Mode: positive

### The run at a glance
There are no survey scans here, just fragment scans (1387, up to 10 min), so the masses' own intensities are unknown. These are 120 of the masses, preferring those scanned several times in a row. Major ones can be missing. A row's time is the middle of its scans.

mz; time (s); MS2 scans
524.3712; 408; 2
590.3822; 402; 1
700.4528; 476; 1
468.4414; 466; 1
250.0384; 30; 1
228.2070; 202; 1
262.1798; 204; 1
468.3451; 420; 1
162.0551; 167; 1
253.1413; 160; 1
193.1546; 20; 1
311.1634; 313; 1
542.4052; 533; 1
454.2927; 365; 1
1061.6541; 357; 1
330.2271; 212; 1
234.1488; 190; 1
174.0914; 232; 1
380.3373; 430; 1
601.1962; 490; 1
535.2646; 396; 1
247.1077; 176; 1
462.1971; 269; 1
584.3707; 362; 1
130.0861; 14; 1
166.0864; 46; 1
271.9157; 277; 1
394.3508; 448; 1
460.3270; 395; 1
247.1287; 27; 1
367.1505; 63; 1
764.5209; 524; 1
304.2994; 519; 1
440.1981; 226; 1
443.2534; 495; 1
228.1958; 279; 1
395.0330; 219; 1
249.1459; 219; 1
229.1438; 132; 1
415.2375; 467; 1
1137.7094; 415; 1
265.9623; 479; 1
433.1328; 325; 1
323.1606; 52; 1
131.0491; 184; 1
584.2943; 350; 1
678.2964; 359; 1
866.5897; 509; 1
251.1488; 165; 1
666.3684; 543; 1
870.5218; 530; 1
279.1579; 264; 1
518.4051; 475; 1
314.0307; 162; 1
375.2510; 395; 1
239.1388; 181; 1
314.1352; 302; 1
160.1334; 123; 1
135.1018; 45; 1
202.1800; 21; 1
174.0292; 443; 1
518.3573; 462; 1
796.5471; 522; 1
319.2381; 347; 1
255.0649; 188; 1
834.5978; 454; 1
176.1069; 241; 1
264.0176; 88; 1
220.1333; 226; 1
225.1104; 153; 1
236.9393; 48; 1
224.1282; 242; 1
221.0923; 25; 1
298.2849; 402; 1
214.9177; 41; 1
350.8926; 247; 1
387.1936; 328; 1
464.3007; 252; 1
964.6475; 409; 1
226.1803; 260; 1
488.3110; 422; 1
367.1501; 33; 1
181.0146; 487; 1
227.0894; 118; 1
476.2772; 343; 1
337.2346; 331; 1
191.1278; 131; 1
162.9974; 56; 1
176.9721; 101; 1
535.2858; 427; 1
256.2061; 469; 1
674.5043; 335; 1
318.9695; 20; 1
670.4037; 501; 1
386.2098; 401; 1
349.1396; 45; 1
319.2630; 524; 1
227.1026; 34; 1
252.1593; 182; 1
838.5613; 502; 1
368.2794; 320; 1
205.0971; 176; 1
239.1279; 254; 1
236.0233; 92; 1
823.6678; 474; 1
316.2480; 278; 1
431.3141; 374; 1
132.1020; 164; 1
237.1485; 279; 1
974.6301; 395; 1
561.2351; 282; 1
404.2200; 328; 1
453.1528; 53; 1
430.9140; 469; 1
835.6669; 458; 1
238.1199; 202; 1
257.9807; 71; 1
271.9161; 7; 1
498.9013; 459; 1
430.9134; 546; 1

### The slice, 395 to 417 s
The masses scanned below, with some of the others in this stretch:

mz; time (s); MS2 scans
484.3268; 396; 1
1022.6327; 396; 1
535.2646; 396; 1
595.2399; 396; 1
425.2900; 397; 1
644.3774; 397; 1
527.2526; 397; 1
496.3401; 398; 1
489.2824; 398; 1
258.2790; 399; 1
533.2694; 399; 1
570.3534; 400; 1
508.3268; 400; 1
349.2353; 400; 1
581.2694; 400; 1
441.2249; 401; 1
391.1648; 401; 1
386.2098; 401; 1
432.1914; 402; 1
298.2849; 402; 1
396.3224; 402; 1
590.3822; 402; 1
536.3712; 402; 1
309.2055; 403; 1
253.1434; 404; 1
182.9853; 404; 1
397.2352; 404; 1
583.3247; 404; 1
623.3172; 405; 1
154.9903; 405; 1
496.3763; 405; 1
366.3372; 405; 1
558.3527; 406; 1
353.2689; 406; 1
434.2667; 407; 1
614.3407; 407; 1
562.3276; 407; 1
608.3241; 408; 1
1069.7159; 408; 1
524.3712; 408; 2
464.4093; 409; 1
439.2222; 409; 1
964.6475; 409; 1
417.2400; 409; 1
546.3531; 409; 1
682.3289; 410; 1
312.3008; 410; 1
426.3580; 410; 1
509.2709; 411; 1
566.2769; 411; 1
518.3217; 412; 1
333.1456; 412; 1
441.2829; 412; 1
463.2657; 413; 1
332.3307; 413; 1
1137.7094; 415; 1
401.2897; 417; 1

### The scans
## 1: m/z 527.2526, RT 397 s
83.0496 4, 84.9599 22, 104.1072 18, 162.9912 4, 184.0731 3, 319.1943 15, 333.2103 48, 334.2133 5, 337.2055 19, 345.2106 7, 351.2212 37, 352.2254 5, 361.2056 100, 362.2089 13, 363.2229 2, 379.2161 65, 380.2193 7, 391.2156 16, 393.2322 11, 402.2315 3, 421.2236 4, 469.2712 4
Neutral losses: C6H8O6 to 351.2212. Fragments with one fitting formula: 104.1072 C5H14NO+. Commonly read as 104.1072 (choline), though other structures fit.

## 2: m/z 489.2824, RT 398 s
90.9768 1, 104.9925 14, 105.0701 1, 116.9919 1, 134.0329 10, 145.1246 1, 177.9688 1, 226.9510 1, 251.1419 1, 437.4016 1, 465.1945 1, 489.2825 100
Composition C26H42NaO7+; not identified further. Another ion of the same compound would help confirm this.

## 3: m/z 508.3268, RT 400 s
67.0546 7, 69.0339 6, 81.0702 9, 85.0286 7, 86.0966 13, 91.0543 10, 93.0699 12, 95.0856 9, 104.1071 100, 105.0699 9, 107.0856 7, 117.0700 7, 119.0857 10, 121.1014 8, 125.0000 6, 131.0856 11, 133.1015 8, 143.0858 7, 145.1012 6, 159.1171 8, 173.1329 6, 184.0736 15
Tentative composition C28H46NO7+. A better scan would help confirm this. Confidence 0.87.
Peaks:
  173.1329: C13H17+
  159.1171: C12H15+
  145.1012: C11H13+
  143.0858: C11H11+
  133.1015: C10H13+
  131.0856: C10H11+
  121.1014: C9H13+
  119.0857: C9H11+
  117.0700: C9H9+
  107.0856: C8H11+
  105.0699: C8H9+
  104.1071: C5H14NO+
  95.0856: C7H11+
  93.0699: C7H9+
  91.0543: C7H7+
  86.0966: C5H12N+
  85.0286: C4H5O2+
  81.0702: C6H9+
  69.0339: C4H5O+
  67.0546: C5H7+

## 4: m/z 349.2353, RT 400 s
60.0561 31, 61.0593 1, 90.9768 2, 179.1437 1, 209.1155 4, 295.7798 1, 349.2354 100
Likely formula C19H34O4 ([M+Na]+, ion C19H34NaO4+). Another ion of the same compound would help confirm this. Confidence 0.83.
Peaks:
  349.2354: precursor
  209.1155: C10H18NaO3+
  179.1437: C12H19O+

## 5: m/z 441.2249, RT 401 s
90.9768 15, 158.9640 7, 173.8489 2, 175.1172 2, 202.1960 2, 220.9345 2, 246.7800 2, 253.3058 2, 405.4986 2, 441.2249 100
Tentative composition C24H34NaO6+. A better scan would help confirm this.

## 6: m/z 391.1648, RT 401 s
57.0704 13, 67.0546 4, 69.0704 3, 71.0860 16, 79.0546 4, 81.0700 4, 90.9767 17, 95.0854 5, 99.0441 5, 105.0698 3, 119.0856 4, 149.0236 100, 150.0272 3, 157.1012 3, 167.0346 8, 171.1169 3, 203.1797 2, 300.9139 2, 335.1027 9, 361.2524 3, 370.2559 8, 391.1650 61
Fragments with one fitting formula: 71.0860 C5H11+, 57.0704 C4H9+. Formula candidates: C23H23N2O4+, score 0.22.

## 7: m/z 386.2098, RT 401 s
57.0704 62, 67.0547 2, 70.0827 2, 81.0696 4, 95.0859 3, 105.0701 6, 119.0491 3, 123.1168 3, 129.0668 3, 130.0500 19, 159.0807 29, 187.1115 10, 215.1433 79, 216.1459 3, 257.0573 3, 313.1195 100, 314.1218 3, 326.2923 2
Fragments with one fitting formula: 130.0500 C5H8NO3+, 105.0701 C8H9+, 57.0704 C4H9+. Formula candidates: C19H33NO5P+, score 0.29.

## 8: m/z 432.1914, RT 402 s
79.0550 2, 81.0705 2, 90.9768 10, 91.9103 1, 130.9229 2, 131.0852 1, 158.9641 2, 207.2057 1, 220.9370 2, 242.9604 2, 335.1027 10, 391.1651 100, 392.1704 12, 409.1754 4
Formula candidates: C25H26N3O4+, score 0.13.

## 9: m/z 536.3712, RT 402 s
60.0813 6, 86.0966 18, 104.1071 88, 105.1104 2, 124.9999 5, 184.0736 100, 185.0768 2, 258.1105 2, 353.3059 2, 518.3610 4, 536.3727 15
Lipid: LPC 19:1 (C27H54NO7P, [M+H]+).
Peaks:
  536.3727: precursor
  518.3610: C27H53NO6P+
  184.0736: C5H15NO4P+
  124.9999: C2H6O4P+
  104.1071: C5H14NO+
  86.0966: C5H12N+
  60.0813: C3H10N+

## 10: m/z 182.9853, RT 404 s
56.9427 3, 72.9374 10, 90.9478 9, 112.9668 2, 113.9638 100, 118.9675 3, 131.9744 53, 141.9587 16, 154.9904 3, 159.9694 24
Likely inorganic or metal-containing ion. Confidence 0.80.

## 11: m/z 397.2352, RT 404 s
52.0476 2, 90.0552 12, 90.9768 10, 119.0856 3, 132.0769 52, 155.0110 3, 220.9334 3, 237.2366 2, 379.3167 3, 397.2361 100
Tentative composition C23H34NaO4+. Another ion of the same compound would help confirm this.

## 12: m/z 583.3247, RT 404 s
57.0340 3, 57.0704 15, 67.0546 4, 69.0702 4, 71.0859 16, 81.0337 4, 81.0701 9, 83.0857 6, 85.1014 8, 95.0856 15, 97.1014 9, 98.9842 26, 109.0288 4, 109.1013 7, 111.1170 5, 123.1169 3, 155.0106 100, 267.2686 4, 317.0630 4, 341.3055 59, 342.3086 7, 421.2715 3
Likely the lipid LPI 18:0 (C27H53O12P, [M+H-H2O]+). Confidence 0.84.
Peaks:
  341.3055: C21H41O3+
  317.0630: C9H18O10P+
  267.2686: C18H35O+
  155.0106: C3H8O5P+
  111.1170: C8H15+
  109.1013: C8H13+
  109.0288: C6H5O2+
  98.9842: H4O4P+
  97.1014: C7H13+
  95.0856: C7H11+
  85.1014: C6H13+
  83.0857: C6H11+
  81.0701: C6H9+
  71.0859: C5H11+
  57.0704: C4H9+

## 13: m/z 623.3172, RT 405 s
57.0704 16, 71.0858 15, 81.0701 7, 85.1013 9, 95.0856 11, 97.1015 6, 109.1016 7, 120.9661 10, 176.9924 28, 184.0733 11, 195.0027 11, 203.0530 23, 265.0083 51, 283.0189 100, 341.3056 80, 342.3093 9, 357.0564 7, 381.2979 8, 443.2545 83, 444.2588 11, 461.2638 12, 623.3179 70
Likely the lipid LPI 18:0 (C27H53O12P, [M+Na]+). Confidence 0.76.
Peaks:
  623.3179: precursor
  461.2638: C21H43NaO7P+
  443.2545: C21H41NaO6P+
  381.2979: C21H42NaO4+
  357.0564: C9H19NaO11P+
  341.3056: C21H41O3+
  283.0189: C6H13NaO9P+
  265.0083: C6H11NaO8P+
  203.0530: C6H12NaO6+
  195.0027: C3H9NaO6P+
  176.9924: C3H7NaO5P+
  109.1016: C8H13+
  97.1015: C7H13+
  95.0856: C7H11+
  85.1013: C6H13+
  81.0701: C6H9+
  71.0858: C5H11+
  57.0704: C4H9+

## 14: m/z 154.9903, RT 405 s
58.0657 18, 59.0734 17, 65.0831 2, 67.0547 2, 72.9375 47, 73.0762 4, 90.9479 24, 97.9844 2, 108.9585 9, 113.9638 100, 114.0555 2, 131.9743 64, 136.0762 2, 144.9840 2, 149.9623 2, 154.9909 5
Likely inorganic or metal-containing ion. Confidence 0.80.

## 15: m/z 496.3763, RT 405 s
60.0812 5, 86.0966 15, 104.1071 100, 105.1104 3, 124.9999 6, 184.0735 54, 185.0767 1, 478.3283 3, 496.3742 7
Likely the lipid LPC O-17:0 (C25H54NO6P, [M+H]+). Confidence 0.80.
Peaks:
  496.3742: precursor
  184.0735: C5H15NO4P+
  124.9999: C2H6O4P+
  104.1071: C5H14NO+
  86.0966: C5H12N+
  60.0812: C3H10N+

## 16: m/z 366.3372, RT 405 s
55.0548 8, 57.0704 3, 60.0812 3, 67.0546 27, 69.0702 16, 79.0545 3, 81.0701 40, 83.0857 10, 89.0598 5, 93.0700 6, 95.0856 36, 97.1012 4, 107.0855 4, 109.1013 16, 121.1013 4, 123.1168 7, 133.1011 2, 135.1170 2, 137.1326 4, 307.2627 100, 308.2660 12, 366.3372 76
A weak lead: FA 18:2 ester of choline, C23H44NO2, [M]+. Confidence 0.65.
Peaks:
  366.3372: precursor
  307.2627: C20H35O2+
  123.1168: C9H15+
  121.1013: C9H13+
  109.1013: C8H13+
  95.0856: C7H11+
  93.0700: C7H9+
  83.0857: C6H11+
  81.0701: C6H9+
  69.0702: C5H9+
  67.0546: C5H7+
  55.0548: C4H7+

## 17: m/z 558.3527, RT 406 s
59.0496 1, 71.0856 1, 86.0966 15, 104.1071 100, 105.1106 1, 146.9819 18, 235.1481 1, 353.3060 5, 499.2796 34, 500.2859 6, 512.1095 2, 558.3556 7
Comes out with scan 9, and together they fit one molecule, C27H54NO7P, as [M+H]+ there and [M+Na]+ here. A weak lead: LPC 19:1, C27H54NO7P, [M+Na]+. Confidence 0.51.
Peaks:
  558.3556: precursor
  499.2796: C24H45NaO7P+
  353.3060: C22H41O3+
  146.9819: C2H5NaO4P+
  104.1071: C5H14NO+
  86.0966: C5H12N+

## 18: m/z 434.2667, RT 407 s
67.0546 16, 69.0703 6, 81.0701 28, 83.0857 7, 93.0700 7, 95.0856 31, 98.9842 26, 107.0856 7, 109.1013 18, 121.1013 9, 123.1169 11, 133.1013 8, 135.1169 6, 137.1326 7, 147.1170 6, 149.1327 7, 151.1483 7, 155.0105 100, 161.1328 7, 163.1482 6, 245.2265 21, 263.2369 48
Tentative composition C21H41NO6P+. Confidence 0.53.
Candidates for C21H37O6P [M+NH4]+, with the chance of each:
  CPA(18:2(9Z,12Z)/0:0), CCCCCC=CCC=CCCCCCCCC(=O)OCC1COP(=O)(O)O1, p=0.44
  none of these, p=0.56
Peaks:
  263.2369: C18H31O+
  245.2265: C18H29+
  163.1482: C12H19+
  161.1328: C12H17+
  155.0105: C3H8O5P+
  151.1483: C11H19+
  149.1327: C11H17+
  147.1170: C11H15+
  137.1326: C10H17+
  135.1169: C10H15+
  133.1013: C10H13+
  123.1169: C9H15+
  121.1013: C9H13+
  109.1013: C8H13+
  107.0856: C8H11+
  98.9842: H4O4P+
  95.0856: C7H11+
  93.0700: C7H9+
  83.0857: C6H11+
  81.0701: C6H9+
  69.0703: C5H9+
  67.0546: C5H7+

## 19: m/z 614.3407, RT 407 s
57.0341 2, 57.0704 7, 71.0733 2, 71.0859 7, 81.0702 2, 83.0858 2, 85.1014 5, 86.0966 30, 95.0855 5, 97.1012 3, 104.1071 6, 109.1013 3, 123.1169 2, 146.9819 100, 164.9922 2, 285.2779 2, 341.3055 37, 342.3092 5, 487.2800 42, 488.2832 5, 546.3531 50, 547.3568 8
Fragments with one fitting formula: 104.1071 C5H14NO+, 86.0966 C5H12N+, 71.0859 C5H11+, 57.0704 C4H9+. Commonly read as 86.0966 (leucine or isoleucine immonium), though other structures fit.

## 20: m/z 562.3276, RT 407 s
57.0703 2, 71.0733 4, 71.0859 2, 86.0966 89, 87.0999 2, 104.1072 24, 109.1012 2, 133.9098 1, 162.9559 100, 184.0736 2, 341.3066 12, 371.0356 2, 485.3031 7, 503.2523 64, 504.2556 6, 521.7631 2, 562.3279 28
Likely the lipid LPC 18:0 (C26H54NO7P, [M+K]+). Confidence 0.78.
Peaks:
  562.3279: precursor
  503.2523: C23H45KO7P+
  162.9559: C2H5KO4P+
  104.1072: C5H14NO+
  86.0966: C5H12N+

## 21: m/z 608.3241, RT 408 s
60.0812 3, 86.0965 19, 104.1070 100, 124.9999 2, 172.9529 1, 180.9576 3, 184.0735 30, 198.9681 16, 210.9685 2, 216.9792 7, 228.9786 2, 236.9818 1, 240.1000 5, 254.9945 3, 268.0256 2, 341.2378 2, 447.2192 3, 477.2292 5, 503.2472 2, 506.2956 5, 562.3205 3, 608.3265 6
Fragments with one fitting formula: 104.1070 C5H14NO+, 86.0965 C5H12N+. Commonly read as 104.1070 (choline), though other structures fit.

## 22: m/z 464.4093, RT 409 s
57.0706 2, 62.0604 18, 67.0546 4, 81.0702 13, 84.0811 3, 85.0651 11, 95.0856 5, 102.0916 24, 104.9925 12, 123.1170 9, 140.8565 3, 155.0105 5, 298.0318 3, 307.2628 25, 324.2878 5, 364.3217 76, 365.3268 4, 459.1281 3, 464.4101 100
Likely formula C29H53NO3 ([M+H]+, ion C29H54NO3+). Confidence 0.81. Likely class: Fatty Acyls.
Candidates for C29H53NO3 [M+H]+, with the chance of each:
  CCCCCC=CCC=CCCCCCCCC(=O)OCCN1C(C)(C)CC(O)CC1(C)C (in silico), p=0.20
  none of these, p=0.80
Peaks:
  464.4101: precursor
  364.3217: C23H42NO2+
  307.2628: C20H35O2+
  123.1170: C9H15+
  102.0916: C5H12NO+
  95.0856: C7H11+
  85.0651: C5H9O+
  84.0811: C5H10N+
  81.0702: C6H9+
  67.0546: C5H7+
  62.0604: C2H8NO+

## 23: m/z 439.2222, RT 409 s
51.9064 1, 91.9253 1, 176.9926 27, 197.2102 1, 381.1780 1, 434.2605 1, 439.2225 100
Tentative composition C21H37NaO6P+. Confidence 0.57.
Candidates for C21H37O6P [M+Na]+, with the chance of each:
  CPA(18:2(9Z,12Z)/0:0), CCCCCC=CCC=CCCCCCCCC(=O)OCC1COP(=O)(O)O1, p=0.22
  none of these, p=0.78
Peaks:
  439.2225: precursor
  176.9926: C3H7NaO5P+

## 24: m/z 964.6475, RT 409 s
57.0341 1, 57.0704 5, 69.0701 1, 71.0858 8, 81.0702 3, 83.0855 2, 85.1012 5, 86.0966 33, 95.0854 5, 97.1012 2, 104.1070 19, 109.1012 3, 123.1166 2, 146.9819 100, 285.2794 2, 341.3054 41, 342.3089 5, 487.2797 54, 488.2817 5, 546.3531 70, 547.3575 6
Tentative composition C46H97N2O14P2+. What was isolated is the M+1 isotope of that ion. Confidence 0.79.

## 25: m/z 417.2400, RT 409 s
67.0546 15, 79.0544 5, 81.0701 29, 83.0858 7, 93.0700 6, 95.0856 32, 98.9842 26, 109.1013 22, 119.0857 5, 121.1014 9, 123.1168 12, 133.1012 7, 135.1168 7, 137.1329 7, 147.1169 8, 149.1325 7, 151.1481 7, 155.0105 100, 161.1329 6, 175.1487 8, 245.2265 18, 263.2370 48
Tentative composition C21H38O6P+. Confidence 0.64.
Candidates for C21H37O6P [M+H]+, with the chance of each:
  CPA(18:2(9Z,12Z)/0:0), CCCCCC=CCC=CCCCCCCCC(=O)OCC1COP(=O)(O)O1, p=0.43
  none of these, p=0.57
Peaks:
  263.2370: C18H31O+
  245.2265: C18H29+
  175.1487: C13H19+
  161.1329: C12H17+
  155.0105: C3H8O5P+
  151.1481: C11H19+
  149.1325: C11H17+
  147.1169: C11H15+
  137.1329: C10H17+
  135.1168: C10H15+
  133.1012: C10H13+
  123.1168: C9H15+
  121.1014: C9H13+
  119.0857: C9H11+
  109.1013: C8H13+
  98.9842: H4O4P+
  95.0856: C7H11+
  93.0700: C7H9+
  83.0858: C6H11+
  81.0701: C6H9+
  79.0544: C6H7+
  67.0546: C5H7+

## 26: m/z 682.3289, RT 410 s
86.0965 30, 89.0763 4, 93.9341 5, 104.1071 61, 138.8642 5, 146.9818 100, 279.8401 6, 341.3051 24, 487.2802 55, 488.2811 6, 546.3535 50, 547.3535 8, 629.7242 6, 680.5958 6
Fragments with one fitting formula: 104.1071 C5H14NO+, 86.0965 C5H12N+. Commonly read as 104.1071 (choline), 86.0965 (leucine or isoleucine immonium), though other structures fit.

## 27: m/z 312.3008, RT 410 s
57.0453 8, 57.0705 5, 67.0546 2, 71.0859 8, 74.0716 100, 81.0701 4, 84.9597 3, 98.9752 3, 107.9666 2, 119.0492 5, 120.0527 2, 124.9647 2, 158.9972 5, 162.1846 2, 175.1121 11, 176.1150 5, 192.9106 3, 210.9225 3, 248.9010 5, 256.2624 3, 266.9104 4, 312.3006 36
Tentative composition C18H38N3O+. Confidence 0.55.
Peaks:
  312.3006: precursor
  119.0492: C8H7O+
  81.0701: C6H9+
  71.0859: C5H11+
  57.0705: C4H9+
  57.0453: C2H5N2+

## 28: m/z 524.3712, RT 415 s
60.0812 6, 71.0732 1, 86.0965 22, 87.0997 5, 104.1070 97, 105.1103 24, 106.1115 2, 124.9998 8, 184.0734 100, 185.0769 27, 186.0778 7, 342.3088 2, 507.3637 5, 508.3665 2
Appears at about the same time as scan 20, and together they fit one molecule, C26H54NO7P, as [M+K]+ there and [M+H]+ here. Fragments are those of a lysophosphatidylcholine. Mass fits LPC 18:0, C26H54NO7P, as [M+H]+. Branching and the place of the chain on the backbone are not determined.
Peaks:
  184.0734: C5H15NO4P+
  124.9998: C2H6O4P+
  104.1070: C5H14NO+
  86.0965: C5H12N+
  60.0812: C3H10N+

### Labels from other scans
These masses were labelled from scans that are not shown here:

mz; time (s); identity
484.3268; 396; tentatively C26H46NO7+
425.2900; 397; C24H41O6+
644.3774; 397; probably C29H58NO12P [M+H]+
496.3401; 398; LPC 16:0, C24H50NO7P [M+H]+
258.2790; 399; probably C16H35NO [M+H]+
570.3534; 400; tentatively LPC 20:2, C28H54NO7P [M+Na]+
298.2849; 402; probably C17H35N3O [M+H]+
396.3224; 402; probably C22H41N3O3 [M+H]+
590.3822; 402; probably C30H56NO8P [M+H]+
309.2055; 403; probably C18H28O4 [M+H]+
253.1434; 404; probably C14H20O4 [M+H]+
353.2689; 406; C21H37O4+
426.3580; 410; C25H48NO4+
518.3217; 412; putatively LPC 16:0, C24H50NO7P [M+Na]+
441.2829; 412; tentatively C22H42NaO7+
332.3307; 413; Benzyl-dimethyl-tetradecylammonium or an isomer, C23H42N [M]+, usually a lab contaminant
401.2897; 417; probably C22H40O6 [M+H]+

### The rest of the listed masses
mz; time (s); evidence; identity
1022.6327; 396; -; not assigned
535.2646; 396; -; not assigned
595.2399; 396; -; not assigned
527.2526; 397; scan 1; not assigned
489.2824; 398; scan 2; probably C26H42NaO7+
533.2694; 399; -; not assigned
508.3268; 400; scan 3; tentatively C28H46NO7+
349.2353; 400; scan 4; probably C19H34O4 [M+Na]+
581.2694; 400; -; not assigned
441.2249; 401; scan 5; tentatively C24H34NaO6+
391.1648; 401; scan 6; not assigned
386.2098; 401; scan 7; not assigned
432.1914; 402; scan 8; not assigned
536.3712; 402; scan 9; LPC 19:1, C27H54NO7P [M+H]+
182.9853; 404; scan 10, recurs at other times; probably an inorganic or metal-containing ion (perhaps background, or a peak's tail)
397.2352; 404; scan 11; tentatively C23H34NaO4+
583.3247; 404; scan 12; likely LPI 18:0, C27H53O12P [M+H-H2O]+
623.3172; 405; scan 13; likely LPI 18:0, C27H53O12P [M+Na]+
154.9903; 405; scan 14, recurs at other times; probably an inorganic or metal-containing ion (perhaps background, or a peak's tail)
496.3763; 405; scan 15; likely LPC O-17:0, C25H54NO6P [M+H]+
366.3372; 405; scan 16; tentatively FA 18:2 ester of choline, C23H44NO2 [M]+
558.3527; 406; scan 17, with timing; probably [M+Na]+ of the molecule that gives 536.3712 (LPC 19:1)
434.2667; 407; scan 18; tentatively C21H41NO6P+
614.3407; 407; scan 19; not assigned
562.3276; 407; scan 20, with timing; probably [M+K]+ of the molecule that gives 524.3712 (LPC 18:0)
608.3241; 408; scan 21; not assigned
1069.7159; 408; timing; probably [2M+Na]+ of the molecule that gives 524.3712 (LPC 18:0)
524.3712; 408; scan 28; LPC 18:0, C26H54NO7P [M+H]+
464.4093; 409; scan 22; probably C29H53NO3 [M+H]+
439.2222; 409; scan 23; tentatively C21H37NaO6P+
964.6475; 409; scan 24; perhaps an isotope peak of C46H97N2O14P2+
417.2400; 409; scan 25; tentatively C21H38O6P+
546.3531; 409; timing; probably [M+Na]+ of the molecule that gives 524.3712 (LPC 18:0)
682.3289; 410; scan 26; not assigned
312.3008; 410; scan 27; tentatively C18H38N3O+
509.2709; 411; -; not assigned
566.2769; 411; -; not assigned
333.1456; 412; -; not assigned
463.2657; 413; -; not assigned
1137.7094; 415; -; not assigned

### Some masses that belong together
- At 402 s, 2 masses probably come from one molecule, LPC 19:1 (C27H54NO7P): 536.3712 [M+H]+ and 558.3527 [M+Na]+.
- At 408 s, 4 masses probably come from one molecule, LPC 18:0 (C26H54NO7P): 524.3712 [M+H]+, 546.3531 [M+Na]+, 562.3276 [M+K]+ and 1069.7159 [2M+Na]+.